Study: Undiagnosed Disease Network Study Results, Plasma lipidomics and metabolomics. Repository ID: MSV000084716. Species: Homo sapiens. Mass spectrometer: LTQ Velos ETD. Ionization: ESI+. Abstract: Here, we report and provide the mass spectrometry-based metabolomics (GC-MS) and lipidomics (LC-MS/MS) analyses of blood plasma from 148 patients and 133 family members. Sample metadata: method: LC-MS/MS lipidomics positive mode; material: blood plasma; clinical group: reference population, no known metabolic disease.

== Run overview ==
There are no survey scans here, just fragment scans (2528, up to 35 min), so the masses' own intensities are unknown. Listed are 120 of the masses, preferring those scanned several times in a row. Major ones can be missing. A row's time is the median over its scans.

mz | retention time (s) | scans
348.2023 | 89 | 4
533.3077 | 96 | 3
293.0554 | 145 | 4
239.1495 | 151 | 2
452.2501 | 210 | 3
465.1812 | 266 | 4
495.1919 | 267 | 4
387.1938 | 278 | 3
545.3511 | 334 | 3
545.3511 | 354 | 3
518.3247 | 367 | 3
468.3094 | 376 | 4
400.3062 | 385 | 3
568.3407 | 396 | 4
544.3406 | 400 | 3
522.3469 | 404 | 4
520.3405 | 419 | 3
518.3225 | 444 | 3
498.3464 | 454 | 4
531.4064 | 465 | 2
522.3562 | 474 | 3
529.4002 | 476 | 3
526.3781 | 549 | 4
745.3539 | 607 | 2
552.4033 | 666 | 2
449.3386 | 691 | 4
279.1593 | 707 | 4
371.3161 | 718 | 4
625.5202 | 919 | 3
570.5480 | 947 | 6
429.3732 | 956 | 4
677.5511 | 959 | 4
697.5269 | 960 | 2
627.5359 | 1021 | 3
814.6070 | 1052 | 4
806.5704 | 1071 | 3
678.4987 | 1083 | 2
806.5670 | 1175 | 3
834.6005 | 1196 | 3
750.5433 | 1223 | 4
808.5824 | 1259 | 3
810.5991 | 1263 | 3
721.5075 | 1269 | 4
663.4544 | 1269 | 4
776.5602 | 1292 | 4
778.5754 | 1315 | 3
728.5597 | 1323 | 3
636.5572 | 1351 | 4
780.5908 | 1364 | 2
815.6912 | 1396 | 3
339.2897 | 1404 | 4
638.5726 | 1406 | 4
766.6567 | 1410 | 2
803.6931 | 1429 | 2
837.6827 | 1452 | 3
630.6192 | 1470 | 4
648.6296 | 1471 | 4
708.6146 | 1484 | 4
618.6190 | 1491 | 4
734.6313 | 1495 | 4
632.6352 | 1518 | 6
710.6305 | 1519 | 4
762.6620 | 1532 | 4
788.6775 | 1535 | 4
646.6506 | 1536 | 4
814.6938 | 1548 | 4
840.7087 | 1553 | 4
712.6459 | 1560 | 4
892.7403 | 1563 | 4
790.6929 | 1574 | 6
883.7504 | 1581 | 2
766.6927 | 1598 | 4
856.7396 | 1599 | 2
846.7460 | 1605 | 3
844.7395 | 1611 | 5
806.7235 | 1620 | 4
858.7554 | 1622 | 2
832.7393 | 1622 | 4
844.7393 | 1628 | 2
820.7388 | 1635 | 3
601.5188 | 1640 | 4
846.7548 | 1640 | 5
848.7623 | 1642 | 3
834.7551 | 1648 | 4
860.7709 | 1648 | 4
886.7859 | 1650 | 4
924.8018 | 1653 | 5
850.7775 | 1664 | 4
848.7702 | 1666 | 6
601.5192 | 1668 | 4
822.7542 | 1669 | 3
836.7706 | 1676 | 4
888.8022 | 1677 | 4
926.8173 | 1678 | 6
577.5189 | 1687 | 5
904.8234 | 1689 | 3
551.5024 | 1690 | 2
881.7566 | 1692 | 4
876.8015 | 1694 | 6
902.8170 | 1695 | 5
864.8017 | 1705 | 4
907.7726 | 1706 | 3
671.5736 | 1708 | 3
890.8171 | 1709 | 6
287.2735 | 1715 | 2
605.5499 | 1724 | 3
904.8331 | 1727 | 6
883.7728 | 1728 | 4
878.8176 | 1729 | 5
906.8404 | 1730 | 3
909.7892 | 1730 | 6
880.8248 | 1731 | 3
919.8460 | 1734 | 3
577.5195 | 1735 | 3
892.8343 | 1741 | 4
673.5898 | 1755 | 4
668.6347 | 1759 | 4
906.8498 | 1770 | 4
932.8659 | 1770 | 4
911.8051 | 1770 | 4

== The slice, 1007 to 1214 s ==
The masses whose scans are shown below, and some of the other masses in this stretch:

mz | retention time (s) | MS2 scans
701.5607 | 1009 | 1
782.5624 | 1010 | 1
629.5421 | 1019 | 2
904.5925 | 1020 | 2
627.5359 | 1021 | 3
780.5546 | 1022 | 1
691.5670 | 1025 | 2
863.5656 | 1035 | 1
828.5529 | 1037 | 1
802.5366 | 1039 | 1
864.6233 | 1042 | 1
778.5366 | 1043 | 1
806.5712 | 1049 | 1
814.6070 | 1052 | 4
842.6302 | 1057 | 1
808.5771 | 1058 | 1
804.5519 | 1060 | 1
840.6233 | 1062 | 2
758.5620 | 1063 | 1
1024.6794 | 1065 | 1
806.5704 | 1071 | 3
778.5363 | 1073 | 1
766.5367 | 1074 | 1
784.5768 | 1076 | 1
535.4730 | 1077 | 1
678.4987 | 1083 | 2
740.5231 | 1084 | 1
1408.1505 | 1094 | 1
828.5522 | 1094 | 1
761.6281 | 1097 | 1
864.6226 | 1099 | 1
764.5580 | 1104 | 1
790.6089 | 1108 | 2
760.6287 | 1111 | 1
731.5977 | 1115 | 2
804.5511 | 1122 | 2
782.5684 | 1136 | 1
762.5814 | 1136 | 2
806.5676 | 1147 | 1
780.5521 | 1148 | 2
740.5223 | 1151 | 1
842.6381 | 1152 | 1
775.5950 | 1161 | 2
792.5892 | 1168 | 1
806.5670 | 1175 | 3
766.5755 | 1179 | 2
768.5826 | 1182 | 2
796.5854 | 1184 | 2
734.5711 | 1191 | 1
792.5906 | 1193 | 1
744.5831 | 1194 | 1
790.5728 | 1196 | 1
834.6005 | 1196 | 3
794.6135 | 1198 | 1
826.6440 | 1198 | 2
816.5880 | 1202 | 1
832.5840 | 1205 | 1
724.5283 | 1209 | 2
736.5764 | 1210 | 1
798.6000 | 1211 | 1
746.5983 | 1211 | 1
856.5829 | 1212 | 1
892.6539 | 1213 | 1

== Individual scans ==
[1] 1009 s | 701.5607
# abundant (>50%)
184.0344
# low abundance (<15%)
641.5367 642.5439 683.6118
Ion formula C39H78N2O6P+; adduct and structure open. This scan alone may not settle the call. Some main peaks are unassigned, so the spectrum may be mixed.

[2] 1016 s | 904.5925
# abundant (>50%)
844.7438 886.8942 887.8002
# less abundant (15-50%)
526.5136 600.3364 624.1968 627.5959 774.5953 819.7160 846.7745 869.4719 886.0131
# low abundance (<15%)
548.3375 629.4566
Best ion formula, uncertain: C47H87NO13P+. Some main peaks are unassigned, so the spectrum may be mixed.

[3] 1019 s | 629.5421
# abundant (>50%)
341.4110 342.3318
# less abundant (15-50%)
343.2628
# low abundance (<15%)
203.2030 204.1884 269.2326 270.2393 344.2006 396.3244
Best ion formula, uncertain: C41H71O4+. What was isolated is the M+2 isotope of that ion.

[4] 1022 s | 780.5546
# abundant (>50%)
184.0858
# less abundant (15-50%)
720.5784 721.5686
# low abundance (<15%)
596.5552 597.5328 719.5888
Best ion formula, uncertain: C44H79NO8P+. (p = 0.87)

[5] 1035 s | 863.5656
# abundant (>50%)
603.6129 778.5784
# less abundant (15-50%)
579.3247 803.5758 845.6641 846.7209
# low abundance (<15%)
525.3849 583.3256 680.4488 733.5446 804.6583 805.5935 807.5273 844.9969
Best ion formula, uncertain: C45H84O13P+. This scan alone may not settle the call.

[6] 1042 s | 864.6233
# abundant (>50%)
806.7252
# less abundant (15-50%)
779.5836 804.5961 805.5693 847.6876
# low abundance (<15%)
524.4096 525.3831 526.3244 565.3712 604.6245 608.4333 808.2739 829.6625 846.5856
Best ion formula, uncertain: C46H90NO11S+. This scan alone may not settle the call.

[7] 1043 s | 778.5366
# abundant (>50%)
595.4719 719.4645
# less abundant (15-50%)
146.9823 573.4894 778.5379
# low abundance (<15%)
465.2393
Best ion formula, uncertain: C42H78NNaO8P+. (p = 0.51). Class: Glycerophospholipids.
Fragment ions:
- m/z 146.9823 C2H5NaO4P+
- m/z 573.4894 C37H65O4+
- m/z 719.4645 C39H69NaO8P+ (C3H9N lost)
- m/z 778.5379 C42H78NNaO8P+ (precursor)

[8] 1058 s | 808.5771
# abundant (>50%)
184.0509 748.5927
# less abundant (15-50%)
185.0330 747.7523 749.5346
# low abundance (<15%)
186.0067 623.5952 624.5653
A weak lead: PC 38:6, C46H80NO8P, [M+H]+. What was isolated is the M+2 isotope of that ion. (p = 0.70)

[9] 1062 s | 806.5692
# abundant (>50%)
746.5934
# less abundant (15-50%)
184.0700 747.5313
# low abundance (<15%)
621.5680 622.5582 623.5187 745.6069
Best ion formula, uncertain: C46H81NO8P+.

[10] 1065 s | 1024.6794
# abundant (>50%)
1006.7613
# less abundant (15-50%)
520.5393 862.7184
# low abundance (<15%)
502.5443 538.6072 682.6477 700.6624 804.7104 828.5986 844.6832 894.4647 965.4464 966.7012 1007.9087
Best ion formula, uncertain: C52H98NO18+. This scan alone may not settle the call. Some main peaks are unassigned, so the spectrum may be mixed.

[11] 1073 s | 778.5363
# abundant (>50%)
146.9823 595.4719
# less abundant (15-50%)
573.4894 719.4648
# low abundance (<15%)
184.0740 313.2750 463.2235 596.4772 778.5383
Best ion formula, uncertain: C42H78NNaO8P+. (p = 0.51). Class: Glycerophospholipids.
Fragment ions:
- m/z 146.9823 C2H5NaO4P+
- m/z 463.2235 C23H37NaO6P+
- m/z 573.4894 C37H65O4+
- m/z 719.4648 C39H69NaO8P+ (C3H9N lost)
- m/z 778.5383 C42H78NNaO8P+ (precursor)

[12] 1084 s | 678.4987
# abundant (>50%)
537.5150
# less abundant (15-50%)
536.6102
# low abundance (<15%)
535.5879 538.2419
Reads as inorganic or metal-containing ion. This scan alone may not settle the call. (p = 0.77)

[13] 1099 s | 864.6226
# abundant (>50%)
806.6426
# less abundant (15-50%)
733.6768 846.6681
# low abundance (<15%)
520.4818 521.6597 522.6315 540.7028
Best ion formula, uncertain: C46H88NO13+. What was isolated is the M+2 isotope of that ion.

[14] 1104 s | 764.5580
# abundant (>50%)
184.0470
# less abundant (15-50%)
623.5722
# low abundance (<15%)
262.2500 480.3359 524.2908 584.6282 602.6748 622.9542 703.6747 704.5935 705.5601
Best ion formula, uncertain: C44H79NO7P+. This scan alone may not settle the call.

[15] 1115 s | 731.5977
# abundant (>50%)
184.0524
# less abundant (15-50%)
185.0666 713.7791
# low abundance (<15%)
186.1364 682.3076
A weak lead: SM 36:2;O2, C41H81N2O6P, [M+H]+. What was isolated is the M+2 isotope of that ion. (p = 0.66)

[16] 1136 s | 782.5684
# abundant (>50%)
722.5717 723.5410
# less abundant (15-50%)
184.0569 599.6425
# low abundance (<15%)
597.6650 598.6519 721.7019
Best ion formula, uncertain: C44H81NO8P+. This scan alone may not settle the call. Some main peaks are unassigned, so the spectrum may be mixed.

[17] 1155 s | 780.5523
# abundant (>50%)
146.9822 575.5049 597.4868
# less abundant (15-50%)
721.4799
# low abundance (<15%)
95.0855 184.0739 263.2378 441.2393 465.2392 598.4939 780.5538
C42H80NNaO8P+; most likely C42H80NO8P as [M+Na]+. No structure assigned. (p = 0.83). Class: Glycerophospholipids.
Fragment ions:
- m/z 146.9822 C2H5NaO4P+
- m/z 465.2392 C23H39NaO6P+
- m/z 575.5049 C37H67O4+
- m/z 721.4799 C39H71NaO8P+ (C3H9N lost)
- m/z 780.5538 C42H80NNaO8P+ (precursor)

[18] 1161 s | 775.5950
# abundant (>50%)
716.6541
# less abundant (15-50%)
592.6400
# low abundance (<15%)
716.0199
Ion formula C42H84N2O8P+; adduct and structure open. This scan alone may not settle the call. Some main peaks are unassigned, so the spectrum may be mixed.

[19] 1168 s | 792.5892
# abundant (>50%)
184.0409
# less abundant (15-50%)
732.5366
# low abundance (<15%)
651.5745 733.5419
Best ion formula, uncertain: C46H83NO7P+. This scan alone may not settle the call.

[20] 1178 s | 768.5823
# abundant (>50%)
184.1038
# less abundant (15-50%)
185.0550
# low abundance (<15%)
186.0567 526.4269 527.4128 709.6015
Best ion formula, uncertain: C44H81NO7P+. What was isolated is the M+2 isotope of that ion.

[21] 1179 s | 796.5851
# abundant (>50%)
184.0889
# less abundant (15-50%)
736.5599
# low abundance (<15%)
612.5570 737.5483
Best ion formula, uncertain: C45H83NO8P+.
Fragment ions:
- m/z 737.5483 C43H78O7P+ (C2H5NO lost)

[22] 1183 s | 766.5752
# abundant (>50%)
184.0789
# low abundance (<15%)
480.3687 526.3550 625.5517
Best ion formula, uncertain: C44H81NO7P+. This scan alone may not settle the call. Some main peaks are unassigned, so the spectrum may be mixed.

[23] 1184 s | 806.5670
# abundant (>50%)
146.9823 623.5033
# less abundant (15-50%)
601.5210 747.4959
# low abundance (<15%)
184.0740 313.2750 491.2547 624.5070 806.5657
Best ion formula, uncertain: C44H82NNaO8P+. (p = 0.74). Class: Glycerophospholipids.
Fragment ions:
- m/z 146.9823 C2H5NaO4P+
- m/z 313.2750 C19H37O3+
- m/z 491.2547 C25H41NaO6P+
- m/z 601.5210 C39H69O4+
- m/z 747.4959 C41H73NaO8P+ (C3H9N lost)
- m/z 806.5657 C44H82NNaO8P+ (precursor)

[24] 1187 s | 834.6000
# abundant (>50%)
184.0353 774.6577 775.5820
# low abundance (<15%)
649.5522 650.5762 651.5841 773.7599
Best ion formula, uncertain: C48H85NO8P+. This scan alone may not settle the call.

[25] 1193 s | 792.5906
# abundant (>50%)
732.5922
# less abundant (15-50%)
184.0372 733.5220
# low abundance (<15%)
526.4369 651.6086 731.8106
Best ion formula, uncertain: C46H83NO7P+.

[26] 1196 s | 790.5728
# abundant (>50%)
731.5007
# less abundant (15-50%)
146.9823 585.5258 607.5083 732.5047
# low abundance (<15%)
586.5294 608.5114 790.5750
C44H82NNaO7P+; most likely C44H82NO7P as [M+Na]+. No structure assigned. (p = 0.77). Class: Glycerophospholipids.
Fragment ions:
- m/z 146.9823 C2H5NaO4P+
- m/z 585.5258 C39H69O3+
- m/z 731.5007 C41H73NaO7P+ (C3H9N lost)
- m/z 790.5750 C44H82NNaO7P+ (precursor)

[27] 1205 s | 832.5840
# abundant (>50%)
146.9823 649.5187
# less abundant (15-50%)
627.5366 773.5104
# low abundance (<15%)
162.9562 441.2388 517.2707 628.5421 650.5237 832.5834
Ion formula C46H84NNaO8P+; adduct and structure open. (p = 0.91). Class: Glycerophospholipids.
Fragment ions:
- m/z 146.9823 C2H5NaO4P+
- m/z 517.2707 C27H43NaO6P+
- m/z 627.5366 C41H71O4+
- m/z 773.5104 C43H75NaO8P+ (C3H9N lost)
- m/z 832.5834 C46H84NNaO8P+ (precursor)

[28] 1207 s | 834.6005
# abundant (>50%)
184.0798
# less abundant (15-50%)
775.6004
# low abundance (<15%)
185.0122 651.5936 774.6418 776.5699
Best ion formula, uncertain: C48H85NO8P+. This scan alone may not settle the call.

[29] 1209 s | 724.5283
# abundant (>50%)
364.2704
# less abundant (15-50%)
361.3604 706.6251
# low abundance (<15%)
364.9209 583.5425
Best ion formula, uncertain: C41H75NO7P+.

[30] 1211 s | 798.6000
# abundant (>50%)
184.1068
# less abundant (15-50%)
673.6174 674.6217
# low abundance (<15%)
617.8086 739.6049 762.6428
Best ion formula, uncertain: C45H85NO8P+. This scan alone may not settle the call. Some main peaks are unassigned, so the spectrum may be mixed.

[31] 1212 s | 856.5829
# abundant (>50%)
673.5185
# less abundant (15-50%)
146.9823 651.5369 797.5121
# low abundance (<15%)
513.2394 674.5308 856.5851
A weak lead: PC 40:6, C48H84NO8P, [M+Na]+. (p = 0.61).
Fragment ions:
- m/z 146.9823 C2H5NaO4P+
- m/z 651.5369 C43H71O4+
- m/z 797.5121 C45H75NaO8P+ (C3H9N lost)
- m/z 856.5851 C48H84NNaO8P+ (precursor)

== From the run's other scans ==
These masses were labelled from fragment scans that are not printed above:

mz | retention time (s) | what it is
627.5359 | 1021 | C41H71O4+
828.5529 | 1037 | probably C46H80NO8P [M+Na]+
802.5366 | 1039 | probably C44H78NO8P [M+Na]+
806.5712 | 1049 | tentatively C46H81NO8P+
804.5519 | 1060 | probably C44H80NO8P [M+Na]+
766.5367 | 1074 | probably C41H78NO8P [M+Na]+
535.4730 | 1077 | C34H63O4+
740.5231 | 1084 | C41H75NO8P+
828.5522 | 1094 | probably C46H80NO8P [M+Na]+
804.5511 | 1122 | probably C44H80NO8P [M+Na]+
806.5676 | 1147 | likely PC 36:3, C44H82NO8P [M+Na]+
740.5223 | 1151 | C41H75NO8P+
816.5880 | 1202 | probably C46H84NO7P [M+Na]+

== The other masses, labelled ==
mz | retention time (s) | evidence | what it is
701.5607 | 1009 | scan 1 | probably C39H78N2O6P+ (the spectrum may be mixed)
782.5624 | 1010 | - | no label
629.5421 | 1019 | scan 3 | perhaps an isotope peak of C41H71O4+
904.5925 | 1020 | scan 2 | tentatively C47H87NO13P+ (the spectrum may be mixed)
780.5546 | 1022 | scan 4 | tentatively C44H79NO8P+
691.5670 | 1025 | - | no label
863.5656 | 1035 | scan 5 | tentatively C45H84O13P+
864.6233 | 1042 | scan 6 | tentatively C46H90NO11S+
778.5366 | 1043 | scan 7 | tentatively C42H78NNaO8P+
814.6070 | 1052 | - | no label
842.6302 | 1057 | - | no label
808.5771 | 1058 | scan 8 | perhaps an isotope peak of C46H81NO8P+
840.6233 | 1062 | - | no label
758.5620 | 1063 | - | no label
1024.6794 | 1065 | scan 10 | tentatively C52H98NO18+ (the spectrum may be mixed)
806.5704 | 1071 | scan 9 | tentatively C46H81NO8P+
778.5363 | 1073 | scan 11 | tentatively C42H78NNaO8P+
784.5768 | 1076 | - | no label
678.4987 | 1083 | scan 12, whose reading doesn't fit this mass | no label
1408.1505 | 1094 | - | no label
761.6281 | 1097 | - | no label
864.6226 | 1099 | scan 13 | perhaps an isotope peak of C46H88NO13+
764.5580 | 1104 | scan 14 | tentatively C44H79NO7P+
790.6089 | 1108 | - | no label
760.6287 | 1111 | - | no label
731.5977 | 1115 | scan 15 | perhaps an isotope peak of C41H82N2O6P+
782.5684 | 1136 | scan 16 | tentatively C44H81NO8P+ (the spectrum may be mixed)
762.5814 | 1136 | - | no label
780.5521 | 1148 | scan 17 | probably C42H80NO8P [M+Na]+
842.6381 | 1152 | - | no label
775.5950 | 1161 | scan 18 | probably C42H84N2O8P+ (the spectrum may be mixed)
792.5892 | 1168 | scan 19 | tentatively C46H83NO7P+
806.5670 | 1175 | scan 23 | tentatively C44H82NNaO8P+
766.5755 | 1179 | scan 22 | tentatively C44H81NO7P+ (the spectrum may be mixed)
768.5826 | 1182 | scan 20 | perhaps an isotope peak of C44H81NO7P+
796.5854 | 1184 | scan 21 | tentatively C45H83NO8P+
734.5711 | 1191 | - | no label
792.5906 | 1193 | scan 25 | tentatively C46H83NO7P+
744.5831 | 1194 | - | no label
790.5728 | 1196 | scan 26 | probably C44H82NO7P [M+Na]+
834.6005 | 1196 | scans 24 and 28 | tentatively C48H85NO8P+
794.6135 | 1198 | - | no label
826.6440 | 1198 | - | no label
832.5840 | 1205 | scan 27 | C46H84NNaO8P+
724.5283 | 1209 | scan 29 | tentatively C41H75NO7P+
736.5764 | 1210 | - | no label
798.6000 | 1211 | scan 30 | tentatively C45H85NO8P+ (the spectrum may be mixed)
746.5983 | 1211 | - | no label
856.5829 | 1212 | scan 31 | tentatively PC 40:6, C48H84NO8P [M+Na]+
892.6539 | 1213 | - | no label